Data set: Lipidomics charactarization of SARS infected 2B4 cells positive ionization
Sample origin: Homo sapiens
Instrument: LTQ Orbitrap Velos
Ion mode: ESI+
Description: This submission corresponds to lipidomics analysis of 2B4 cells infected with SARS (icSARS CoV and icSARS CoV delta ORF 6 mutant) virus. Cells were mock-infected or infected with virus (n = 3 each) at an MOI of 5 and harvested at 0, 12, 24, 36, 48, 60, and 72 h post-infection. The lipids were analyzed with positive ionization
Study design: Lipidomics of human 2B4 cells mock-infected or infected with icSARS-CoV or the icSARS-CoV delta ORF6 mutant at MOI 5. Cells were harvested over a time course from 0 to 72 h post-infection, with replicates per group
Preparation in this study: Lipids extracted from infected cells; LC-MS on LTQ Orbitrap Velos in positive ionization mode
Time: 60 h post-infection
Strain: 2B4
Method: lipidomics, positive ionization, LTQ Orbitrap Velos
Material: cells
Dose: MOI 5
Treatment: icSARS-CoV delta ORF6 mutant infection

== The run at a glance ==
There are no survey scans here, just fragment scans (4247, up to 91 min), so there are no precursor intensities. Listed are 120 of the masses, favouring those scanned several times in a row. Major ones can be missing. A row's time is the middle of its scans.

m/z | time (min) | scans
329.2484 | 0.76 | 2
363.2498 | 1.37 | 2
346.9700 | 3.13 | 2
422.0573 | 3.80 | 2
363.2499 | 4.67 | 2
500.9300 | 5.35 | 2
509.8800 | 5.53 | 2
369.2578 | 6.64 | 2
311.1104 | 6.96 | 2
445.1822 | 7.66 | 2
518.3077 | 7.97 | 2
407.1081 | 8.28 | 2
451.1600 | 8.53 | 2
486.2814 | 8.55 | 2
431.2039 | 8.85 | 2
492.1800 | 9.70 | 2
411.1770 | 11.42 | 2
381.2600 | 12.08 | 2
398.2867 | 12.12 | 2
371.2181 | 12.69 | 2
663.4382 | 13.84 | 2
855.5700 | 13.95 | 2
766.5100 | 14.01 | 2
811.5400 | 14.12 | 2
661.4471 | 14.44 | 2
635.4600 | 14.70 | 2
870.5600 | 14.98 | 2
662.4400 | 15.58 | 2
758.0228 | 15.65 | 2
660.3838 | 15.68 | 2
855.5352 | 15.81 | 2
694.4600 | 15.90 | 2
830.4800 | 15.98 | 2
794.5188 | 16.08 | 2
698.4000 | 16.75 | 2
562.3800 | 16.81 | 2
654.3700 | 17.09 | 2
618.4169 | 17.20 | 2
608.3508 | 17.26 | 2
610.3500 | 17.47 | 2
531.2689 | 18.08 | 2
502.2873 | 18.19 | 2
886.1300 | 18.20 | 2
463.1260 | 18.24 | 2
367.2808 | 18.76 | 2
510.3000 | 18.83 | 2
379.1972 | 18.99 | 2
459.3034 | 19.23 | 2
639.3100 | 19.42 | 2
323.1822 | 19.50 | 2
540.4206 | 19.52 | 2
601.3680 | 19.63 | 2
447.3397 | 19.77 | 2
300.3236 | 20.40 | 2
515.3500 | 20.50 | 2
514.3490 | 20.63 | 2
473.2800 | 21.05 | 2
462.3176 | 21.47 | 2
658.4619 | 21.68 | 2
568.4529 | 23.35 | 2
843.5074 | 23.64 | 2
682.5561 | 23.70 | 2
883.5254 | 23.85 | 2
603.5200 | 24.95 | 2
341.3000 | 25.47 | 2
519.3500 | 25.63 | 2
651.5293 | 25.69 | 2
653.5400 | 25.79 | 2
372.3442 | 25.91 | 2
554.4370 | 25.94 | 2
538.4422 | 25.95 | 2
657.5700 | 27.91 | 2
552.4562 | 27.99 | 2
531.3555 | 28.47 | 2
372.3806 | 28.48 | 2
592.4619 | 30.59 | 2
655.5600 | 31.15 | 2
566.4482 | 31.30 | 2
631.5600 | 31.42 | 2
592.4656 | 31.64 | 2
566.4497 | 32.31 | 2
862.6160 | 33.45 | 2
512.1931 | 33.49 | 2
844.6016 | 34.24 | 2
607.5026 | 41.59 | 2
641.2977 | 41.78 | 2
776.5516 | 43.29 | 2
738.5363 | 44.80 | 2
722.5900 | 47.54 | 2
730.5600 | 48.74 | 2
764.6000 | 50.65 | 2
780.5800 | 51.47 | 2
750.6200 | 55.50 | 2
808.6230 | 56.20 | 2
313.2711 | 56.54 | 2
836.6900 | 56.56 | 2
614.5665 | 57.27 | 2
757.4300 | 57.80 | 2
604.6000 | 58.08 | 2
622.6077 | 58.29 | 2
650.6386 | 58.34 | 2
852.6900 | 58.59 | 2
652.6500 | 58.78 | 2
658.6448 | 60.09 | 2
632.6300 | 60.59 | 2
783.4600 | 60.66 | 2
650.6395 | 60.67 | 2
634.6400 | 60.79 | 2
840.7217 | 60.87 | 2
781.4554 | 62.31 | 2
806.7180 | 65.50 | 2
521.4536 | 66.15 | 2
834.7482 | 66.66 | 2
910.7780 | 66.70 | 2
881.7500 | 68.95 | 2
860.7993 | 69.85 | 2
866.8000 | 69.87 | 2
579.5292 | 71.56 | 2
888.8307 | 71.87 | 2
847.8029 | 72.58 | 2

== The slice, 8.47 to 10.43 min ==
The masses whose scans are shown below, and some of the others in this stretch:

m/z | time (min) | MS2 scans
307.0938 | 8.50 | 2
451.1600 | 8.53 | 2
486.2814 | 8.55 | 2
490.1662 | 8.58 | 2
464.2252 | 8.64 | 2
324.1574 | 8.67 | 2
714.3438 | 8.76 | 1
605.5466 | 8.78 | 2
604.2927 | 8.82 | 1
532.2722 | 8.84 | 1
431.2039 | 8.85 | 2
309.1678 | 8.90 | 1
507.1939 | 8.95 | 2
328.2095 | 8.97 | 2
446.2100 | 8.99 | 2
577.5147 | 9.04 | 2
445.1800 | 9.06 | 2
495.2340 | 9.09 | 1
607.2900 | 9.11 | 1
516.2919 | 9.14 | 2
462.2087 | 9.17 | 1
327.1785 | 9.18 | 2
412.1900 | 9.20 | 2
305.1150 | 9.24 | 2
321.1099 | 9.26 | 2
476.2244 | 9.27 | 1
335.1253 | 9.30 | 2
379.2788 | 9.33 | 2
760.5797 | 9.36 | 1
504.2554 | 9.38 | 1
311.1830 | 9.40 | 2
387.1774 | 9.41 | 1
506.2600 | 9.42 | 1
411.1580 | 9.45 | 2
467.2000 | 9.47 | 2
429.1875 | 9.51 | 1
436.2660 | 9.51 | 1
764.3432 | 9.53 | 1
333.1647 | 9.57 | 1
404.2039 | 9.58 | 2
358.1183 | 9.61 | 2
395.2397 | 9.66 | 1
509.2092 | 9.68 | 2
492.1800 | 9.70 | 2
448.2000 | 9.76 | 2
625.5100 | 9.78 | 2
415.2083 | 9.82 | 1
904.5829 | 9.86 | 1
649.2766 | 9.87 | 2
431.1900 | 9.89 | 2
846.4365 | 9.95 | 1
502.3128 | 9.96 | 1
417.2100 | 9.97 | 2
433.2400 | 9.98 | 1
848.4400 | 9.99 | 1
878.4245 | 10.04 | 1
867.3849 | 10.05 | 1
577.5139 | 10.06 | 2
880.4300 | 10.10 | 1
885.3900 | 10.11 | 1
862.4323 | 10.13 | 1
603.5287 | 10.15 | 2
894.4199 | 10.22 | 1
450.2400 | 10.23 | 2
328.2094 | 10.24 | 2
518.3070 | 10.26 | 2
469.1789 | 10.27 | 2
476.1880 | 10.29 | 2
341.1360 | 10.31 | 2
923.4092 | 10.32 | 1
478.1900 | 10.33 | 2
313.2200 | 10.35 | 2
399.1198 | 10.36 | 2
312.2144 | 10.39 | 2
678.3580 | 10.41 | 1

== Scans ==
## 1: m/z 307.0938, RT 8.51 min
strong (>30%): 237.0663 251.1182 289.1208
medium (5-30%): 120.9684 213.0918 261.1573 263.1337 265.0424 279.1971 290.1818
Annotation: Composition C19H15O4+; not identified further. A better scan would help confirm this. Some main peaks are unassigned, so the spectrum may be mixed.

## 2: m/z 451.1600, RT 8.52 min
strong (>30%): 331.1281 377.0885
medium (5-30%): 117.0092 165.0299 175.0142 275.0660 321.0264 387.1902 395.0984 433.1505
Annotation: Candidate ion formulas, none certain: C19H33O8P2+ 0.64. Top candidate: [M+H]+ of C19H32O8P2. Under C19H33O8P2+: assigned ions: 433.1505 C19H31O7P2+, 395.0984 C15H25O8P2+, 377.0885 C15H23O7P2+, 321.0264 C11H15O7P2+, 175.0142 C6H8O4P+, 165.0299 C5H10O4P+. Neutral losses: H2O to 433.1505, C4H8 to 395.0984.

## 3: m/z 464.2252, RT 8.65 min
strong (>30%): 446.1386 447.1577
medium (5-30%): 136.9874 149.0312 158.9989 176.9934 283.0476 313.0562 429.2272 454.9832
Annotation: Best ion formula, uncertain: C24H34NO8+. A better scan would help confirm this. Some main peaks are unassigned, so the spectrum may be mixed.

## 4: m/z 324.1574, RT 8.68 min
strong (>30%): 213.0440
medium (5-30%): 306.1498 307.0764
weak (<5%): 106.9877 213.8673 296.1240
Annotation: Best ion formula, uncertain: C20H22NO3+. A better scan would help confirm this.

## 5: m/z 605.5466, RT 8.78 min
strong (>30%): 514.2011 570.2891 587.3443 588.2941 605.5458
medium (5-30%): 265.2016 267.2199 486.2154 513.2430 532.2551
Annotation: Composition C39H73O4+; not identified further. A better scan would help confirm this. Some main peaks are unassigned, so the spectrum may be mixed.

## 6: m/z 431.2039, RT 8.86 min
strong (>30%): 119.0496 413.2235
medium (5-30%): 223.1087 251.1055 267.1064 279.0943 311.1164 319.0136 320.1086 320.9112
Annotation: Best ion formula, uncertain: C24H31O7+. A better scan would help confirm this. Some main peaks are unassigned, so the spectrum may be mixed.

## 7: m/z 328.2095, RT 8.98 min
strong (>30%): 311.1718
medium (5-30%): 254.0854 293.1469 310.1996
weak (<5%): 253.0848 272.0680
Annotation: Composition C17H30NO5+; not identified further. A better scan would help confirm this.

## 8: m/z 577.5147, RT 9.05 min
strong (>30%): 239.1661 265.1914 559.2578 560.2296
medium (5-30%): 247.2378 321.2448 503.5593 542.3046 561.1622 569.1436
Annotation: Composition C37H69O4+; not identified further. A better scan would help confirm this.

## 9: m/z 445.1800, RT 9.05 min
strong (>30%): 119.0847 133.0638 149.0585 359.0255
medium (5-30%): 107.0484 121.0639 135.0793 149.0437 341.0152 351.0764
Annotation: Candidate ion formulas, none certain: C24H29O8+ 0.10. Low-mass fragments fit 135.0793 C9H11O+, 121.0639 C8H9O+, 119.0847 C9H11+, 107.0484 C7H7O+.

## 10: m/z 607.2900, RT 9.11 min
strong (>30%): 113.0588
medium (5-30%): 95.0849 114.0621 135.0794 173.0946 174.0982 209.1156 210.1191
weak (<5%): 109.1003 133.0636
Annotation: Best ion formula, uncertain: C31H44NO11+. What was isolated is the M+1 isotope of that ion.

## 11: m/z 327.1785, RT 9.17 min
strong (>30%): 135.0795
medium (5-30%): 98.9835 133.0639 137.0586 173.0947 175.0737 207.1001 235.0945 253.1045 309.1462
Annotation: Best ion formula, uncertain: C17H27O6+. The call may need more than this one scan.
Assigned peaks: 133.0639 C9H9O+; 135.0795 C9H11O+; 137.0586 C8H9O2+; 173.0947 C12H13O+; 175.0737 C11H11O2+; 207.1001 C12H15O3+; 253.1045 C13H17O5+

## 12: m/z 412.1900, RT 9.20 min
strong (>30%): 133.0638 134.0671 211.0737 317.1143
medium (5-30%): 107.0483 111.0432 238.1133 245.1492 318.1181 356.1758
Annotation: Low-mass fragments fit 111.0432 C6H7O2+, 107.0483 C7H7O+.

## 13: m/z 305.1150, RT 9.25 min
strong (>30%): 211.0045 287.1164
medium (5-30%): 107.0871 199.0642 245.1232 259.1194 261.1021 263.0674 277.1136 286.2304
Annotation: Composition C20H17O3+; not identified further. A better scan would help confirm this. Some main peaks are unassigned, so the spectrum may be mixed.

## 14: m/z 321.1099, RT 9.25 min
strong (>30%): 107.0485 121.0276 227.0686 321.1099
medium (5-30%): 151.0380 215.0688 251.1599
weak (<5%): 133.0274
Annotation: Ion C20H17O4+, likely [M+H]+ of C20H16O4; structure open.
Assigned peaks: 107.0485 C7H7O+; 121.0276 C7H5O2+; 133.0274 C8H5O2+; 151.0380 C8H7O3+; 215.0688 C13H11O3+; 227.0686 C14H11O3+; 321.1099 C20H17O4+ (precursor)

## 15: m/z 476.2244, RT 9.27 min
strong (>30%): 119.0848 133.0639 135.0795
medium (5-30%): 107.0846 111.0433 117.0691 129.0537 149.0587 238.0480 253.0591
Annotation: Candidate ion formulas, none certain: C25H34NO8+ 0.79. Under C25H34NO8+: fragment formulas: 238.0480 C14H8NO3+, 149.0587 C9H9O2+, 135.0795 C9H11O+, 133.0639 C9H9O+, 129.0537 C6H9O3+, 119.0848 C9H11+, 117.0691 C9H9+, 111.0433 C6H7O2+, 107.0846 C8H11+.

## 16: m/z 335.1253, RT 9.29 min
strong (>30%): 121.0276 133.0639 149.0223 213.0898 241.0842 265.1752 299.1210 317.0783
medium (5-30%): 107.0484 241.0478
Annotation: Best ion formula, uncertain: C21H19O4+.
Assigned peaks: 107.0484 C7H7O+; 121.0276 C7H5O2+; 133.0639 C9H9O+; 149.0223 C8H5O3+; 213.0898 C14H13O2+; 241.0478 C14H9O4+; 241.0842 C15H13O3+

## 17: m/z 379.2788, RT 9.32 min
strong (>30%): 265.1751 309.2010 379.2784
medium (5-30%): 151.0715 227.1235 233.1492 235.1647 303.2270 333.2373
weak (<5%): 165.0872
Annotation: Candidate ion formulas, none certain: C21H40NaO4+ 0.22.

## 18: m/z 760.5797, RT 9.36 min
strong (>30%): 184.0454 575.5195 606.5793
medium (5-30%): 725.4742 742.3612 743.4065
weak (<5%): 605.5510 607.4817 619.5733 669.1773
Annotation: Best ion formula, uncertain: C42H83NO8P+. A better scan would help confirm this.

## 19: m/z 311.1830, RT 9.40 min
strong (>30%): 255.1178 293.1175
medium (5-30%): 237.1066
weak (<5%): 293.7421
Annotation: Best ion formula, uncertain: C17H27O5+. A better scan would help confirm this. Some main peaks are unassigned, so the spectrum may be mixed.

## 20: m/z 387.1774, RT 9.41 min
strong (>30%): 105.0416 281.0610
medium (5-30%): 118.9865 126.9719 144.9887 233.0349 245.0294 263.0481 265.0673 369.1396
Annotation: Best ion formula, uncertain: C22H27O6+. A better scan would help confirm this. Some main peaks are unassigned, so the spectrum may be mixed.

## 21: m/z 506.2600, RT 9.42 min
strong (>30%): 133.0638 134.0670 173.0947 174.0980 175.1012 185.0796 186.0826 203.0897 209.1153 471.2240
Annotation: Neutral losses: H2O + NH3 to 471.2240.

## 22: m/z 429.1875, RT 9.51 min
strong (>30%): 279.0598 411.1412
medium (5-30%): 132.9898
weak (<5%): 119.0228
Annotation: Best ion formula, uncertain: C24H29O7+. A better scan would help confirm this. Some main peaks are unassigned, so the spectrum may be mixed.

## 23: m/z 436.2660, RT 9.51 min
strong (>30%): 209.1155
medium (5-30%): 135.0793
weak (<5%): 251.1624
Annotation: Likely CC(C)OCC(O)COc1ccc(C(C)(C)c2ccc(OCC(O)CO)cc2)cc1 (C24H34O6, [M+NH4]+). Likely class: Benzene and substituted derivatives.
Assigned peaks: 135.0793 C9H11O+; 209.1155 C12H17O3+
Candidates for C24H34O6 [M+NH4]+, with the chance of each: CC(C)OCC(O)COc1ccc(C(C)(C)c2ccc(OCC(O)CO)cc2)cc1 (0.78); not listed (0.22)

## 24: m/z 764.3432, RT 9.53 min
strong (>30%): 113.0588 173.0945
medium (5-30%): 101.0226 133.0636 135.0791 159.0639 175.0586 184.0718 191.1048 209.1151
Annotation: Ion C38H54NO15+, likely [M+NH4]+ of C38H50O15; structure open.
Assigned peaks: 101.0226 C4H5O3+; 113.0588 C6H9O2+; 133.0636 C9H9O+; 135.0791 C9H11O+; 159.0639 C7H11O4+; 173.0945 C12H13O+; 175.0586 C7H11O5+; 191.1048 C12H15O2+; 209.1151 C12H17O3+

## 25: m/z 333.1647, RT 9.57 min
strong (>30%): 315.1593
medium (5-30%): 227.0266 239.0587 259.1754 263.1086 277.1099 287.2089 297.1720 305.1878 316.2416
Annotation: Best ion formula, uncertain: C17H26NaO5+. A better scan would help confirm this.

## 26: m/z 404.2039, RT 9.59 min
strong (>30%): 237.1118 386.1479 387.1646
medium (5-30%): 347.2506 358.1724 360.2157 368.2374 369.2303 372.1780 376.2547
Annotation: Best ion formula, uncertain: C22H30NO6+. A better scan would help confirm this.

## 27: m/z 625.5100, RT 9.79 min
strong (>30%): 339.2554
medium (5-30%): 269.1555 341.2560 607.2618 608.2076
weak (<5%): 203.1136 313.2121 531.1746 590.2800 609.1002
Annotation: Best ion formula, uncertain: C39H70NaO4+. This ion alone may not settle the call.

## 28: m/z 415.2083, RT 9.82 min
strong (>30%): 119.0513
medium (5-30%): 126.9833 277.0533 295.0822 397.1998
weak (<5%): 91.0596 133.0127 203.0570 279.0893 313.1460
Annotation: Best ion formula, uncertain: C24H31O6+. A better scan would help confirm this. Some main peaks are unassigned, so the spectrum may be mixed.

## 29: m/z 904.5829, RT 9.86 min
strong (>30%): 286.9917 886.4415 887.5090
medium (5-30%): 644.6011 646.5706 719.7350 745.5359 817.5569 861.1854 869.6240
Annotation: Best ion formula, uncertain: C47H87NO13P+. Some main peaks are unassigned, so the spectrum may be mixed.

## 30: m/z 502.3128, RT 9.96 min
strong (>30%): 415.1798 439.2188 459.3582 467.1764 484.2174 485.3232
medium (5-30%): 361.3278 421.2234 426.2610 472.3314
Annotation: Composition C29H44NO6+; not identified further. A better scan would help confirm this. Some main peaks are unassigned, so the spectrum may be mixed.

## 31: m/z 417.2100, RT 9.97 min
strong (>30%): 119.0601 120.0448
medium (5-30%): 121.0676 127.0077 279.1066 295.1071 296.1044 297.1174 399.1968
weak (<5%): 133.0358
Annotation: Best ion formula, uncertain: C21H29N4O5+.
Assigned peaks: 119.0601 C7H7N2+; 279.1066 C12H15N4O4+; 297.1174 C12H17N4O5+

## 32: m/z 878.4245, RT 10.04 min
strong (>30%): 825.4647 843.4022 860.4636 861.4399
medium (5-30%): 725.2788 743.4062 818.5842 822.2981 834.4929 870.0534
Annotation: Best ion formula, uncertain: C48H64NO14+. This ion alone may not settle the call.

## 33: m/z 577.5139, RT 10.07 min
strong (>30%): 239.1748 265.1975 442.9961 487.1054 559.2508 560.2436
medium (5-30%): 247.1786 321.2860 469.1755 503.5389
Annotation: Composition C37H69O4+; not identified further. A better scan would help confirm this.

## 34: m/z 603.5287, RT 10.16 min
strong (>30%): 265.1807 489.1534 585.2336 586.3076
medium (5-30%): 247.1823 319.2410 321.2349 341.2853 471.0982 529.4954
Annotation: Best ion formula, uncertain: C39H71O4+.

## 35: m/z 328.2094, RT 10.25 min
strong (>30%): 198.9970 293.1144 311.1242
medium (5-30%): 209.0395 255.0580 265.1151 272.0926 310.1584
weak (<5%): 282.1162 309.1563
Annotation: Best ion formula, uncertain: C17H30NO5+. A better scan would help confirm this. Some main peaks are unassigned, so the spectrum may be mixed.

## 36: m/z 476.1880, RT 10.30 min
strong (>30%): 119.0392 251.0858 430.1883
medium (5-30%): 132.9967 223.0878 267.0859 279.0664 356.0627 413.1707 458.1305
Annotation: Best ion formula, uncertain: C24H30NO9+. A better scan would help confirm this.

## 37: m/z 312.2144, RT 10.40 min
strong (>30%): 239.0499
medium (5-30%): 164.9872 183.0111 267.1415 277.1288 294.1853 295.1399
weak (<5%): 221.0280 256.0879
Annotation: Composition C17H30NO4+; not identified further. A better scan would help confirm this. Some main peaks are unassigned, so the spectrum may be mixed.

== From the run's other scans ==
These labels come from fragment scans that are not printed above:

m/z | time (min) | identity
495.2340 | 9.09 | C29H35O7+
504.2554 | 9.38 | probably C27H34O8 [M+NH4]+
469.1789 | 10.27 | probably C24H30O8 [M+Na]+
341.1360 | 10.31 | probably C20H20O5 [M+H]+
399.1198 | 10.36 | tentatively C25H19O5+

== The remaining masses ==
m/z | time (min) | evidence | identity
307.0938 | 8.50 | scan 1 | probably C19H15O4+ (the spectrum may be mixed)
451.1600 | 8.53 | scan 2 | unknown
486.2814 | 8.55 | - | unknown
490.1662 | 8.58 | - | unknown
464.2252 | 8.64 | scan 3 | tentatively C24H34NO8+ (the spectrum may be mixed)
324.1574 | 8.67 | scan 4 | tentatively C20H22NO3+
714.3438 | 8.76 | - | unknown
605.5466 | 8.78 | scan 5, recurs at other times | probably C39H73O4+ (the spectrum may be mixed) (perhaps background, or a peak's tail)
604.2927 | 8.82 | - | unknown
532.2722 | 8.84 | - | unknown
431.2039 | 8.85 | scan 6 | tentatively C24H31O7+ (the spectrum may be mixed)
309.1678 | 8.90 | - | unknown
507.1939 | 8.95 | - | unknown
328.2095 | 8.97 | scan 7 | probably C17H30NO5+
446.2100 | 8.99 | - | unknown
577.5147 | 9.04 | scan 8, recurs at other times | probably C37H69O4+ (perhaps background, or a peak's tail)
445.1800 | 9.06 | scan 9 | unknown
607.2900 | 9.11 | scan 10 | perhaps an isotope peak of C31H44NO11+
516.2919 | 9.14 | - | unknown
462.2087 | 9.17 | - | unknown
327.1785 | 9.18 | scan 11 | tentatively C17H27O6+
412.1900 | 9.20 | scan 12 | unknown
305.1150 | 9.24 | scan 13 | probably C20H17O3+ (the spectrum may be mixed)
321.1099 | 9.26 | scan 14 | probably C20H16O4 [M+H]+
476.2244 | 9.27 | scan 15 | unknown
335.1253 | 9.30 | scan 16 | tentatively C21H19O4+
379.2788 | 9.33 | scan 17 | unknown
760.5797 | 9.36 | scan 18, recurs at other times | tentatively C42H83NO8P+ (perhaps background, or a peak's tail)
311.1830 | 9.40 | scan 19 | tentatively C17H27O5+ (the spectrum may be mixed)
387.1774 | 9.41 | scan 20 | tentatively C22H27O6+ (the spectrum may be mixed)
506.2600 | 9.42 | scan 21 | unknown
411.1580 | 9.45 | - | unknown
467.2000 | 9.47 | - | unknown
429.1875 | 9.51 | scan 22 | tentatively C24H29O7+ (the spectrum may be mixed)
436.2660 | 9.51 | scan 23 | likely CC(C)OCC(O)COc1ccc(C(C)(C)c2ccc(OCC(O)CO)cc2)cc1, C24H34O6 [M+NH4]+, usually a lab contaminant
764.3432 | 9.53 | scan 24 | probably C38H50O15 [M+NH4]+
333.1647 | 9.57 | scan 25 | tentatively C17H26NaO5+
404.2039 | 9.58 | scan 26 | tentatively C22H30NO6+
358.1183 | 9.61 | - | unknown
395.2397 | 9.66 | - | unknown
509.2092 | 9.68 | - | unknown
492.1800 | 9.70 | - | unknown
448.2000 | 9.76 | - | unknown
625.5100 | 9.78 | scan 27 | tentatively C39H70NaO4+
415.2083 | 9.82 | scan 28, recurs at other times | tentatively C24H31O6+ (the spectrum may be mixed) (perhaps background, or a peak's tail)
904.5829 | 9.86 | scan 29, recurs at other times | tentatively C47H87NO13P+ (the spectrum may be mixed) (perhaps background, or a peak's tail)
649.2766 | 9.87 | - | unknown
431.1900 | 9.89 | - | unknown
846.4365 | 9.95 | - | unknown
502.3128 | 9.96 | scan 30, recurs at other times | probably C29H44NO6+ (the spectrum may be mixed) (perhaps background, or a peak's tail)
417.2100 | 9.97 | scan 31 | tentatively C21H29N4O5+
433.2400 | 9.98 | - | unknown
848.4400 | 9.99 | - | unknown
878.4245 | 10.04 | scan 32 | tentatively C48H64NO14+
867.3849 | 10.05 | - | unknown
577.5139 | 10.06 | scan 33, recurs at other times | probably C37H69O4+ (perhaps background, or a peak's tail)
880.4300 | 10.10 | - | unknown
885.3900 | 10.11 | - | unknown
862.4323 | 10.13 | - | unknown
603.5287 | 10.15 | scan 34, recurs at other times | tentatively C39H71O4+ (perhaps background, or a peak's tail)
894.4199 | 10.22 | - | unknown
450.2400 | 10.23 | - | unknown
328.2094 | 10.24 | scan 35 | tentatively C17H30NO5+ (the spectrum may be mixed)
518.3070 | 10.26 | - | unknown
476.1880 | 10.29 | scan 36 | tentatively C24H30NO9+
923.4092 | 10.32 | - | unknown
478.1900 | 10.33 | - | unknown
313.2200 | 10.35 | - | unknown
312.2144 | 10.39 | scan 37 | probably C17H30NO4+ (the spectrum may be mixed)
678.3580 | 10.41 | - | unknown